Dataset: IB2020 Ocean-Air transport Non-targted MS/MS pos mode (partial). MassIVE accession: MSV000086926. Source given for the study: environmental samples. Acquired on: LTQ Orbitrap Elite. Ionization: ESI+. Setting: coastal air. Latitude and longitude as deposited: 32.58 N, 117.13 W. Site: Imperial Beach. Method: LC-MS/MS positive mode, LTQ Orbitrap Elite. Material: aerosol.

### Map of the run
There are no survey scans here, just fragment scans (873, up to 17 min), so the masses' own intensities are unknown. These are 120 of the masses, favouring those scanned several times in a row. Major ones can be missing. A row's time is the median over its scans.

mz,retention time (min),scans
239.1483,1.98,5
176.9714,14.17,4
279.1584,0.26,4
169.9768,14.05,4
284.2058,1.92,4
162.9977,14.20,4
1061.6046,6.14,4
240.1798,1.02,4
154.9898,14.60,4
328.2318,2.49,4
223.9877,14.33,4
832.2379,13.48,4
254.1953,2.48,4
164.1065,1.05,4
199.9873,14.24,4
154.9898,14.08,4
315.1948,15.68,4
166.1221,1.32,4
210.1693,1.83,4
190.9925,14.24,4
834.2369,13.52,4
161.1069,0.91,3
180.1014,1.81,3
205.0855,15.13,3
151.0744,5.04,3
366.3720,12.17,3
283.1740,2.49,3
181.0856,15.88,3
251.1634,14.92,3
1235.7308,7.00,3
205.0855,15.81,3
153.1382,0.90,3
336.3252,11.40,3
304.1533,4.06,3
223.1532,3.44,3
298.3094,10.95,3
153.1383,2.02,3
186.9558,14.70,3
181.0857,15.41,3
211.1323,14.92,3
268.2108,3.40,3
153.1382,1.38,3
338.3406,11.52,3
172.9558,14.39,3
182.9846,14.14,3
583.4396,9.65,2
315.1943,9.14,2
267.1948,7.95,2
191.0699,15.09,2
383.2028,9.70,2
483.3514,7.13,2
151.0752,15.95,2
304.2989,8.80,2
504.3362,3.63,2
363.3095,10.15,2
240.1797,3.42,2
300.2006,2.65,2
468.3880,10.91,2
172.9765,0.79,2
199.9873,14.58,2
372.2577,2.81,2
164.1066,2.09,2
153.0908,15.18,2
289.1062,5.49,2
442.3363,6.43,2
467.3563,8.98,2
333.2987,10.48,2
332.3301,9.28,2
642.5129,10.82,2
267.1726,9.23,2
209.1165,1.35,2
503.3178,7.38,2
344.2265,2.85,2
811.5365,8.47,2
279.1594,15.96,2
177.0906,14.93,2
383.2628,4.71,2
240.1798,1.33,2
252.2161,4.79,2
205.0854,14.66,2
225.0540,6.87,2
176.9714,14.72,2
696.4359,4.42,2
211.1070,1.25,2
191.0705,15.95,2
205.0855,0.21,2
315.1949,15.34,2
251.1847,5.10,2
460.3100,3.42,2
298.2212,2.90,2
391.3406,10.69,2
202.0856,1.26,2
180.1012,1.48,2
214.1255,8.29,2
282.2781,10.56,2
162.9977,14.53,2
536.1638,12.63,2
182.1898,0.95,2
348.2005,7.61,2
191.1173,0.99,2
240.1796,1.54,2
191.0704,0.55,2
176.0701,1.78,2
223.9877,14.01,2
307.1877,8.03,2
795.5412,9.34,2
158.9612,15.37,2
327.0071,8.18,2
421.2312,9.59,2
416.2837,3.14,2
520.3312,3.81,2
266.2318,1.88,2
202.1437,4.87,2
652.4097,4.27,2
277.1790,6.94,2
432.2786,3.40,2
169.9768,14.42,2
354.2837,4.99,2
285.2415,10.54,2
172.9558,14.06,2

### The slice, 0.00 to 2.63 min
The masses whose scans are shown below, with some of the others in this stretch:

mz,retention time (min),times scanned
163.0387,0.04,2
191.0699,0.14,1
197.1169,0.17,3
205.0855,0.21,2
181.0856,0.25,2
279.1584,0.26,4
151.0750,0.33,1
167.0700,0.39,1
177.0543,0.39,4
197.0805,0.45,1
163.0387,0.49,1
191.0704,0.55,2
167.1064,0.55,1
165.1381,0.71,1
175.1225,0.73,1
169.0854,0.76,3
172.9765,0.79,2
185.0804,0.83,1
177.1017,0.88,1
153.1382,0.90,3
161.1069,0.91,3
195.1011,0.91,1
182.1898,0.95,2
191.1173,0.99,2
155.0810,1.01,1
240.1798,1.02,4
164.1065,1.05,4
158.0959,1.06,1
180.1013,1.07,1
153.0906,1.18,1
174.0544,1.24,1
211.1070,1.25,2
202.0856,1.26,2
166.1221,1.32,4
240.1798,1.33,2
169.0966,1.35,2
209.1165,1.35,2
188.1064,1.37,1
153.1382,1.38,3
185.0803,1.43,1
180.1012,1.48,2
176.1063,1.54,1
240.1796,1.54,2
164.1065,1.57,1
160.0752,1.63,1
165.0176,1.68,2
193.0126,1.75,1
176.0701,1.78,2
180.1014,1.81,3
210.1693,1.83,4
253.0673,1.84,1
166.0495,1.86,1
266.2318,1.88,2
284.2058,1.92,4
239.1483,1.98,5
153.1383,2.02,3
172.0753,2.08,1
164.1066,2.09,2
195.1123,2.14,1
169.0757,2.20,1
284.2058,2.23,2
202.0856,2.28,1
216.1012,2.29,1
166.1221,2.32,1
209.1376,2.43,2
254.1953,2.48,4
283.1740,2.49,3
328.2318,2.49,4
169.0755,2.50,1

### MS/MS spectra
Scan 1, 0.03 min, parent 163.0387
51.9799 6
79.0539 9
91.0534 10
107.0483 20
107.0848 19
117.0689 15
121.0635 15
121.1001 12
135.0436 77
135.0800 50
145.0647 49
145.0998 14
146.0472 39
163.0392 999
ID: Losses from the precursor: CO to 135.0436. Small ions: 107.0483 C7H7O+, 91.0534 C7H7+.

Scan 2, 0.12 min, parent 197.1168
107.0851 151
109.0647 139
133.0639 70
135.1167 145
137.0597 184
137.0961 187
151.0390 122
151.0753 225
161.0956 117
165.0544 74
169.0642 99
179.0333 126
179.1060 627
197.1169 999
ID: [M+H]+ of C11H16O3; a weak lead is Loliolide, CC1(C)CC(O)CC2(C)OC(=O)C=C12 or something close to it. (p = 0.51).
Peak assignments: 107.0851 C8H11+ (C3H6O3 lost) | 109.0647 C7H9O+ (C4H8O2 lost) | 133.0639 C9H9O+ | 135.1167 C10H15+ (CH2O3 lost) | 137.0597 C8H9O2+ (C3H8O lost) | 137.0961 C9H13O+ (C2H4O2 lost) | 151.0753 C9H11O2+ (C2H6O lost) | 161.0956 C11H13O+ (2 H2O lost) | 179.1060 C11H15O2+ (H2O lost) | 197.1169 precursor
Possible structures for C11H16O3 [M+H]+ (probability): Loliolide, CC1(C)CC(O)CC2(C)OC(=O)C=C12 (23%) | other (77%)

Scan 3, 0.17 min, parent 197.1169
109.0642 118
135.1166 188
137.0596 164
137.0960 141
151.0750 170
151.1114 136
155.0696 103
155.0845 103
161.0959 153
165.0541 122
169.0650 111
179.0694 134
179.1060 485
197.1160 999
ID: The ion is C11H17O3+. (p = 1.00).
Peak assignments: 109.0642 C7H9O+ (C4H8O2 lost) | 135.1166 C10H15+ (CH2O3 lost) | 137.0596 C8H9O2+ (C3H8O lost) | 137.0960 C9H13O+ (C2H4O2 lost) | 151.0750 C9H11O2+ (C2H6O lost) | 151.1114 C10H15O+ (CH2O2 lost) | 155.0696 C8H11O3+ (C3H6 lost) | 161.0959 C11H13O+ (2 H2O lost) | 179.1060 C11H15O2+ (H2O lost) | 197.1160 precursor

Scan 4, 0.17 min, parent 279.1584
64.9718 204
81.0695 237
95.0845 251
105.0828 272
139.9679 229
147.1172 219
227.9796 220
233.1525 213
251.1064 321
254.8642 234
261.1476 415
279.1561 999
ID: The ion is C16H23O4+.

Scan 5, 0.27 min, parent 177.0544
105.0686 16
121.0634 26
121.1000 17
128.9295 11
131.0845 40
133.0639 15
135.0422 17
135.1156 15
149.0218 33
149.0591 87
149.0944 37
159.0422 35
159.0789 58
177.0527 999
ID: Losses from the precursor: CO to 149.0591, CO2 to 133.0639. Small ions: 133.0639 C9H9O+.

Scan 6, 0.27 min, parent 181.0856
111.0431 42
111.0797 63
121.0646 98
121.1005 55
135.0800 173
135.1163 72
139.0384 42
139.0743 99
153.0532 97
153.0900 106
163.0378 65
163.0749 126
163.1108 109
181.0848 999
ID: Likely formula C10H12O3 ([M+H]+, ion C10H13O3+). (p = 0.84).
Peak assignments: 111.0431 C6H7O2+ (C4H6O lost) | 111.0797 C7H11O+ (C3H2O2 lost) | 121.0646 C8H9O+ (C2H4O2 lost) | 135.0800 C9H11O+ (CH2O2 lost) | 139.0384 C7H7O3+ (C3H6 lost) | 139.0743 C8H11O2+ (C2H2O lost) | 153.0532 C8H9O3+ (C2H4 lost) | 153.0900 C9H13O2+ (CO lost) | 163.0749 C10H11O2+ (H2O lost) | 181.0848 precursor
Possible structures for C10H12O3 [M+H]+ (probability): COc1ccc(CCC(=O)O)cc1 (11%) | other (89%)

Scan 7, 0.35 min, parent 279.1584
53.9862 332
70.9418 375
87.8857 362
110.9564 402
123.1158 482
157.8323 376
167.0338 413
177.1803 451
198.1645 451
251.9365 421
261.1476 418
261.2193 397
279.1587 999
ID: Tentative composition C16H23O4+.

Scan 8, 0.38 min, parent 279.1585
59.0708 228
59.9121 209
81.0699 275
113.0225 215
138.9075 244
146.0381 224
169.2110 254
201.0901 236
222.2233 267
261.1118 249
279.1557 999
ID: Tentative composition C16H23O4+.

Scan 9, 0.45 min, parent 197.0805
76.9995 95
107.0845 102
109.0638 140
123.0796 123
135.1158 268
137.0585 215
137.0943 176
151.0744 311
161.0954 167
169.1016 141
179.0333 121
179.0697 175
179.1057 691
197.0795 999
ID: The ion is C10H13O4+. A better scan would help confirm this.

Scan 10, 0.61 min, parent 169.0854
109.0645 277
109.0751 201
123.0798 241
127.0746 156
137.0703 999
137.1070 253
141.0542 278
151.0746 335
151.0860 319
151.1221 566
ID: Tentative composition C9H13O3+.

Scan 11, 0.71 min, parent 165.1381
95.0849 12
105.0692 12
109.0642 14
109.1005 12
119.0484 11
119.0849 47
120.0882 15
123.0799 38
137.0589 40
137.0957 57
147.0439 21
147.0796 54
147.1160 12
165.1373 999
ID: Small ions: 119.0849 C9H11+, 109.1005 C8H13+, 105.0692 C8H9+, 95.0849 C7H11+.

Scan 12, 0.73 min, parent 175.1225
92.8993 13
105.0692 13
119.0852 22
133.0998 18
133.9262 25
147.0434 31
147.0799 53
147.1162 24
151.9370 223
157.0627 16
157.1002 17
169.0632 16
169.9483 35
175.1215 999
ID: Tentative composition C11H15N2+. This spectrum alone may not be enough to confirm it.

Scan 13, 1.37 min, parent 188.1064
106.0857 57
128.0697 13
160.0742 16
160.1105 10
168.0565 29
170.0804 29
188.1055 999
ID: The ion is C12H14NO+. This ion alone may not settle the call.

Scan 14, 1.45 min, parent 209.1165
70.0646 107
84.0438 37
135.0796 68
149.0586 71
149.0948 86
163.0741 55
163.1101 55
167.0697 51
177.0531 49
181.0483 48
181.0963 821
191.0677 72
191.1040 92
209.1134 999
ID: Losses from the precursor: C2H4O2 to 149.0948. Small ions: 167.0697 C9H11O3+, 135.0796 C9H11O+, 70.0646 C4H8N+.

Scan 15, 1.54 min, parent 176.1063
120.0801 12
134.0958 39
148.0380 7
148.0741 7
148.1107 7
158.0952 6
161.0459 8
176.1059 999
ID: The ion is C11H14NO+. (p = 1.00).
Peak assignments: 120.0801 C8H10N+ (C3H4O lost) | 134.0958 C9H12N+ (C2H2O lost) | 148.0741 C9H10NO+ (C2H4 lost) | 148.1107 C10H14N+ (CO lost) | 158.0952 C11H12N+ (H2O lost) | 176.1059 precursor

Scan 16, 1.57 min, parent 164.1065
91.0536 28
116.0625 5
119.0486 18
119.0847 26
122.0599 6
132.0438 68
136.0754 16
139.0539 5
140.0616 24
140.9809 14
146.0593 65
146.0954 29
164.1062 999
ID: Likely formula C10H13NO ([M+H]+, ion C10H14NO+).

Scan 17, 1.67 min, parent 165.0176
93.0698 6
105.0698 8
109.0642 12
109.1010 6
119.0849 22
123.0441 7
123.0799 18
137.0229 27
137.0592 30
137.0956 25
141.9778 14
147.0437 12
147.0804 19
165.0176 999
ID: Tentative composition C8H5O4+. Possibly formed in the source.

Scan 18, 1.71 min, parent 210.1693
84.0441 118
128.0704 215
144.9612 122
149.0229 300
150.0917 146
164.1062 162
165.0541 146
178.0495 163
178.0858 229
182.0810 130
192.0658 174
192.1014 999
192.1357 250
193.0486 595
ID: No confident match or formula.

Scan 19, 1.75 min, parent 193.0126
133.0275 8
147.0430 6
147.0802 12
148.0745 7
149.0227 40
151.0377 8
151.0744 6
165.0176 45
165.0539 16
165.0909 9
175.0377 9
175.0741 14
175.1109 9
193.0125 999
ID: Tentative composition C9H5O5+. A better scan would help confirm this.

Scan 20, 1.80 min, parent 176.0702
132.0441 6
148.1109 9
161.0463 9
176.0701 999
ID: Likely formula C10H9NO2 ([M+H]+, ion C10H10NO2+). (p = 0.82).
Peak assignments: 132.0441 C8H6NO+ (C2H4O lost) | 161.0463 C9H7NO2+• | 176.0701 precursor

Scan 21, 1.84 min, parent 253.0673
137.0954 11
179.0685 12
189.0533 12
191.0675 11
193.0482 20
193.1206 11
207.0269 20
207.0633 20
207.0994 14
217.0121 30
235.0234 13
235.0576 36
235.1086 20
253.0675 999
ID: Tentative composition C10H14NaO6+.

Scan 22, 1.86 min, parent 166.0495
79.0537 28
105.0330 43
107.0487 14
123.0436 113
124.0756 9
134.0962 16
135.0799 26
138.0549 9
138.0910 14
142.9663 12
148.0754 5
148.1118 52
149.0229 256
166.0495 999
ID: The ion is C8H8NO3+. (p = 1.00).
Peak assignments: 79.0537 C6H7+ (C2HNO3 lost) | 105.0330 C7H5O+ (CH3NO2 lost) | 107.0487 C7H7O+ (CHNO2 lost) | 123.0436 C7H7O2+ (HNCO lost) | 149.0229 C8H5O3+ (NH3 lost) | 166.0495 precursor

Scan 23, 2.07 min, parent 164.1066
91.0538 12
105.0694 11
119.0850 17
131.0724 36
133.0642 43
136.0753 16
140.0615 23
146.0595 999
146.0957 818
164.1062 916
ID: Likely formula C10H13NO ([M+H]+, ion C10H14NO+).

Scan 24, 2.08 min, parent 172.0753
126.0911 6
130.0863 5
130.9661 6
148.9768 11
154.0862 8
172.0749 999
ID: Tentative composition C11H10NO+. This ion alone may not settle the call.

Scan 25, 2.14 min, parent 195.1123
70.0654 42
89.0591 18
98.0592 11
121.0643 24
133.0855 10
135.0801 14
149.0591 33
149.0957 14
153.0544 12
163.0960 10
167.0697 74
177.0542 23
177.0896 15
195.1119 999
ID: Likely formula C10H14N2O2 ([M+H]+, ion C10H15N2O2+). (p = 0.74).
Peak assignments: 70.0654 C4H8N+ | 98.0592 C5H8NO+ (C5H7NO lost) | 121.0643 C8H9O+ (C2H6N2O lost) | 135.0801 C9H11O+ (CH4N2O lost) | 149.0591 C9H9O2+ (CH6N2 lost) | 195.1119 precursor
Possible structures for C10H14N2O2 [M+H]+ (probability): O=C1C2CCCN2C(=O)C2CCCN12 (38%) | C=CCC1NC(=O)C2CCCN2C1=O (7%) | other (55%)

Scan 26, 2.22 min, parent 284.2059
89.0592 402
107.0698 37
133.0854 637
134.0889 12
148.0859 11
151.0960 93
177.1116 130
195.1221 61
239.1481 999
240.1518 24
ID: Tentatively 3,6,9,12,15-Pentaoxaheptadecan-1-ol, CCOCCOCCOCCOCCOCCO (C12H26O6, [M+NH4]+). (p = 0.55).
Peak assignments: 89.0592 C4H9O2+ | 133.0854 C6H13O3+ | 151.0960 C6H15O4+ | 195.1221 C8H19O5+ (C4H11NO lost) | 239.1481 C10H23O6+ (C2H7N lost)
Possible structures for C12H26O6 [M+NH4]+ (probability): 3,6,9,12,15-Pentaoxaheptadecan-1-ol, CCOCCOCCOCCOCCOCCO (55%) | other (45%)

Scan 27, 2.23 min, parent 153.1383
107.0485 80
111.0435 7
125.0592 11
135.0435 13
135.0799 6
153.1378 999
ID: Tentative composition C9H17N2+. A better scan would help confirm this.

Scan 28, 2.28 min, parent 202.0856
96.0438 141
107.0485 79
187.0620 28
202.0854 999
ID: Tentative composition C12H12NO2+. (p = 0.83).
Peak assignments: 96.0438 C5H6NO+ | 107.0485 C7H7O+ (C5H5NO lost) | 187.0620 C11H9NO2+• | 202.0854 precursor
Possible structures for C12H11NO2 [M+H]+ (probability): 1-[(4-hydroxyphenyl)methyl]pyrrole-2-carbaldehyde, O=Cc1cccn1Cc1ccc(O)cc1 (6%) | 4-(pyridin-3-yloxymethyl)phenol, Oc1ccc(COc2cccnc2)cc1 (6%) | 1-[(4-hydroxyphenyl)methyl]pyridin-4-one, O=c1ccn(Cc2ccc(O)cc2)cc1 (3%) | other (85%)

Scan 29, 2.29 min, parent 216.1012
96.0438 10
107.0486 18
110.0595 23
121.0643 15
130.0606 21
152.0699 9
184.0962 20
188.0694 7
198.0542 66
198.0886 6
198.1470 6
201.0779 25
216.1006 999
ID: The ion is C13H14NO2+.

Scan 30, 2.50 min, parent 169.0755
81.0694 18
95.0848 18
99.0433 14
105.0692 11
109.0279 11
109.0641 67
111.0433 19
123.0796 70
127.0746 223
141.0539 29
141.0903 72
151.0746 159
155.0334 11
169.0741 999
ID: Small ions: 95.0848 C7H11+, 81.0694 C6H9+.

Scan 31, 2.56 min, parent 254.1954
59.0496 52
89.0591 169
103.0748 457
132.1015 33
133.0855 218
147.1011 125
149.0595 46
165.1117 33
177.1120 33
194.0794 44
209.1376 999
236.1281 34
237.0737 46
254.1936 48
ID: Likely formula C11H24O5 ([M+NH4]+, ion C11H28NO5+). (p = 0.82).
Peak assignments: 59.0496 C3H7O+ | 89.0591 C4H9O2+ | 103.0748 C5H11O2+ | 133.0855 C6H13O3+ | 209.1376 C9H21O5+ (C2H7N lost) | 254.1936 precursor
Possible structures for C11H24O5 [M+NH4]+ (probability): 1-[2-[2-(2-ethoxyethoxy)ethoxy]ethoxy]-2-methoxyethane, CCOCCOCCOCCOCCOC (15%) | other (85%)

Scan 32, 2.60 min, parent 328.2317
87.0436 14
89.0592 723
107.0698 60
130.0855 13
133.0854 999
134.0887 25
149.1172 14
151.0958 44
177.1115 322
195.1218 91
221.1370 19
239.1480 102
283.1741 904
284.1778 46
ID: Likely formula C14H30O7 ([M+NH4]+, ion C14H34NO7+). (p = 0.90). Class: Organooxygen compounds.
Peak assignments: 89.0592 C4H9O2+ | 107.0698 C4H11O3+ | 133.0854 C6H13O3+ | 151.0958 C6H15O4+ | 177.1115 C8H17O4+ | 195.1218 C8H19O5+ | 239.1480 C10H23O6+ (C4H11NO lost) | 283.1741 C12H27O7+ (C2H7N lost)
Possible structures for C14H30O7 [M+NH4]+ (probability): CCOCCOCCOCCOCCOCCOCCO (61%) | other (39%)

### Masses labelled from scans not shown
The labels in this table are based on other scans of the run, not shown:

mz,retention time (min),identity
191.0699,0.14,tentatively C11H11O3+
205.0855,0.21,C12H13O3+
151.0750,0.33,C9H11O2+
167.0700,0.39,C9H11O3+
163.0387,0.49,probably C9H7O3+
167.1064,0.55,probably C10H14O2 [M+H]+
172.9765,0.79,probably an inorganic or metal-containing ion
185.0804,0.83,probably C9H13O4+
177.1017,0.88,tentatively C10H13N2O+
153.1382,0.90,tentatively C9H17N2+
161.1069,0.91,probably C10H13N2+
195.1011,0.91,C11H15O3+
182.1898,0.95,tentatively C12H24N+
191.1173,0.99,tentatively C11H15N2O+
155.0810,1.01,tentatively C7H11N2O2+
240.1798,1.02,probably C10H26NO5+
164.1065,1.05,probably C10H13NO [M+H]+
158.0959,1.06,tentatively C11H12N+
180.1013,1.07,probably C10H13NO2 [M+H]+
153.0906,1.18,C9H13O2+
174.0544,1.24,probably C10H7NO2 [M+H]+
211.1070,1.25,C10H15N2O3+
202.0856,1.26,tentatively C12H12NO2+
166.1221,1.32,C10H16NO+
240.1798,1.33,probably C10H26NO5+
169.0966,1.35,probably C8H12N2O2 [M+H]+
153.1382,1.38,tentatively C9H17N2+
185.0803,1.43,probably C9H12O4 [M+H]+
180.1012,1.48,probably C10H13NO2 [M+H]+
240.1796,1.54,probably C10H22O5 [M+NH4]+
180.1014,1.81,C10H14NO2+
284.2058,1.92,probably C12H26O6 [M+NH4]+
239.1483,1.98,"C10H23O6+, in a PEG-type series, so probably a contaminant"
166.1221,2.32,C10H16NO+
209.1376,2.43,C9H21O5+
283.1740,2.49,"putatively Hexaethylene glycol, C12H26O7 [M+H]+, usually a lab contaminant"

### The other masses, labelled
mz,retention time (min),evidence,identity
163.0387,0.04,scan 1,unassigned
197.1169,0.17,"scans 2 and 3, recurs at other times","tentatively Loliolide or an isomer, C11H16O3 [M+H]+ (perhaps background, or a peak's tail)"
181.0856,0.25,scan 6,probably C10H12O3 [M+H]+
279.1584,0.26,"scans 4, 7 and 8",probably C16H23O4+
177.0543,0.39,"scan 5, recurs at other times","unassigned (perhaps background, or a peak's tail)"
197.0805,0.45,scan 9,probably C10H13O4+
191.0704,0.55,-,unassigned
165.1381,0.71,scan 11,unassigned
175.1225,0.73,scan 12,tentatively C11H15N2+
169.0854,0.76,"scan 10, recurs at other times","tentatively C9H13O3+ (perhaps background, or a peak's tail)"
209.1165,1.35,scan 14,unassigned
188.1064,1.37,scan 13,probably C12H14NO+
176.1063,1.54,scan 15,C11H14NO+
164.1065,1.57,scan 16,probably C10H13NO [M+H]+
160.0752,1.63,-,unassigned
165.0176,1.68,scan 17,tentatively C8H5O4+
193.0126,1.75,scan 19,tentatively C9H5O5+
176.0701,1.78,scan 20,probably C10H9NO2 [M+H]+
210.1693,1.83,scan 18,unassigned
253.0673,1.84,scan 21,tentatively C10H14NaO6+
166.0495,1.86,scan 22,C8H8NO3+
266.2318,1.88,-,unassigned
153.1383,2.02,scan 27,tentatively C9H17N2+
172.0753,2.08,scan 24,tentatively C11H10NO+
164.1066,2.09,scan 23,probably C10H13NO [M+H]+
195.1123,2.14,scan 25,probably C10H14N2O2 [M+H]+
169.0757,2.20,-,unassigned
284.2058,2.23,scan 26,"tentatively 3,6,9,12,15-Pentaoxaheptadecan-1-ol, C12H26O6 [M+NH4]+, usually a lab contaminant"
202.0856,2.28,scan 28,tentatively C12H12NO2+
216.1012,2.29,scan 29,probably C13H14NO2+
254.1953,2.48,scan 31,probably C11H24O5 [M+NH4]+
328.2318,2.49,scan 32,"probably C14H30O7 [M+NH4]+, in a PEG-type series, so probably a contaminant"
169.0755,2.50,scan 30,unassigned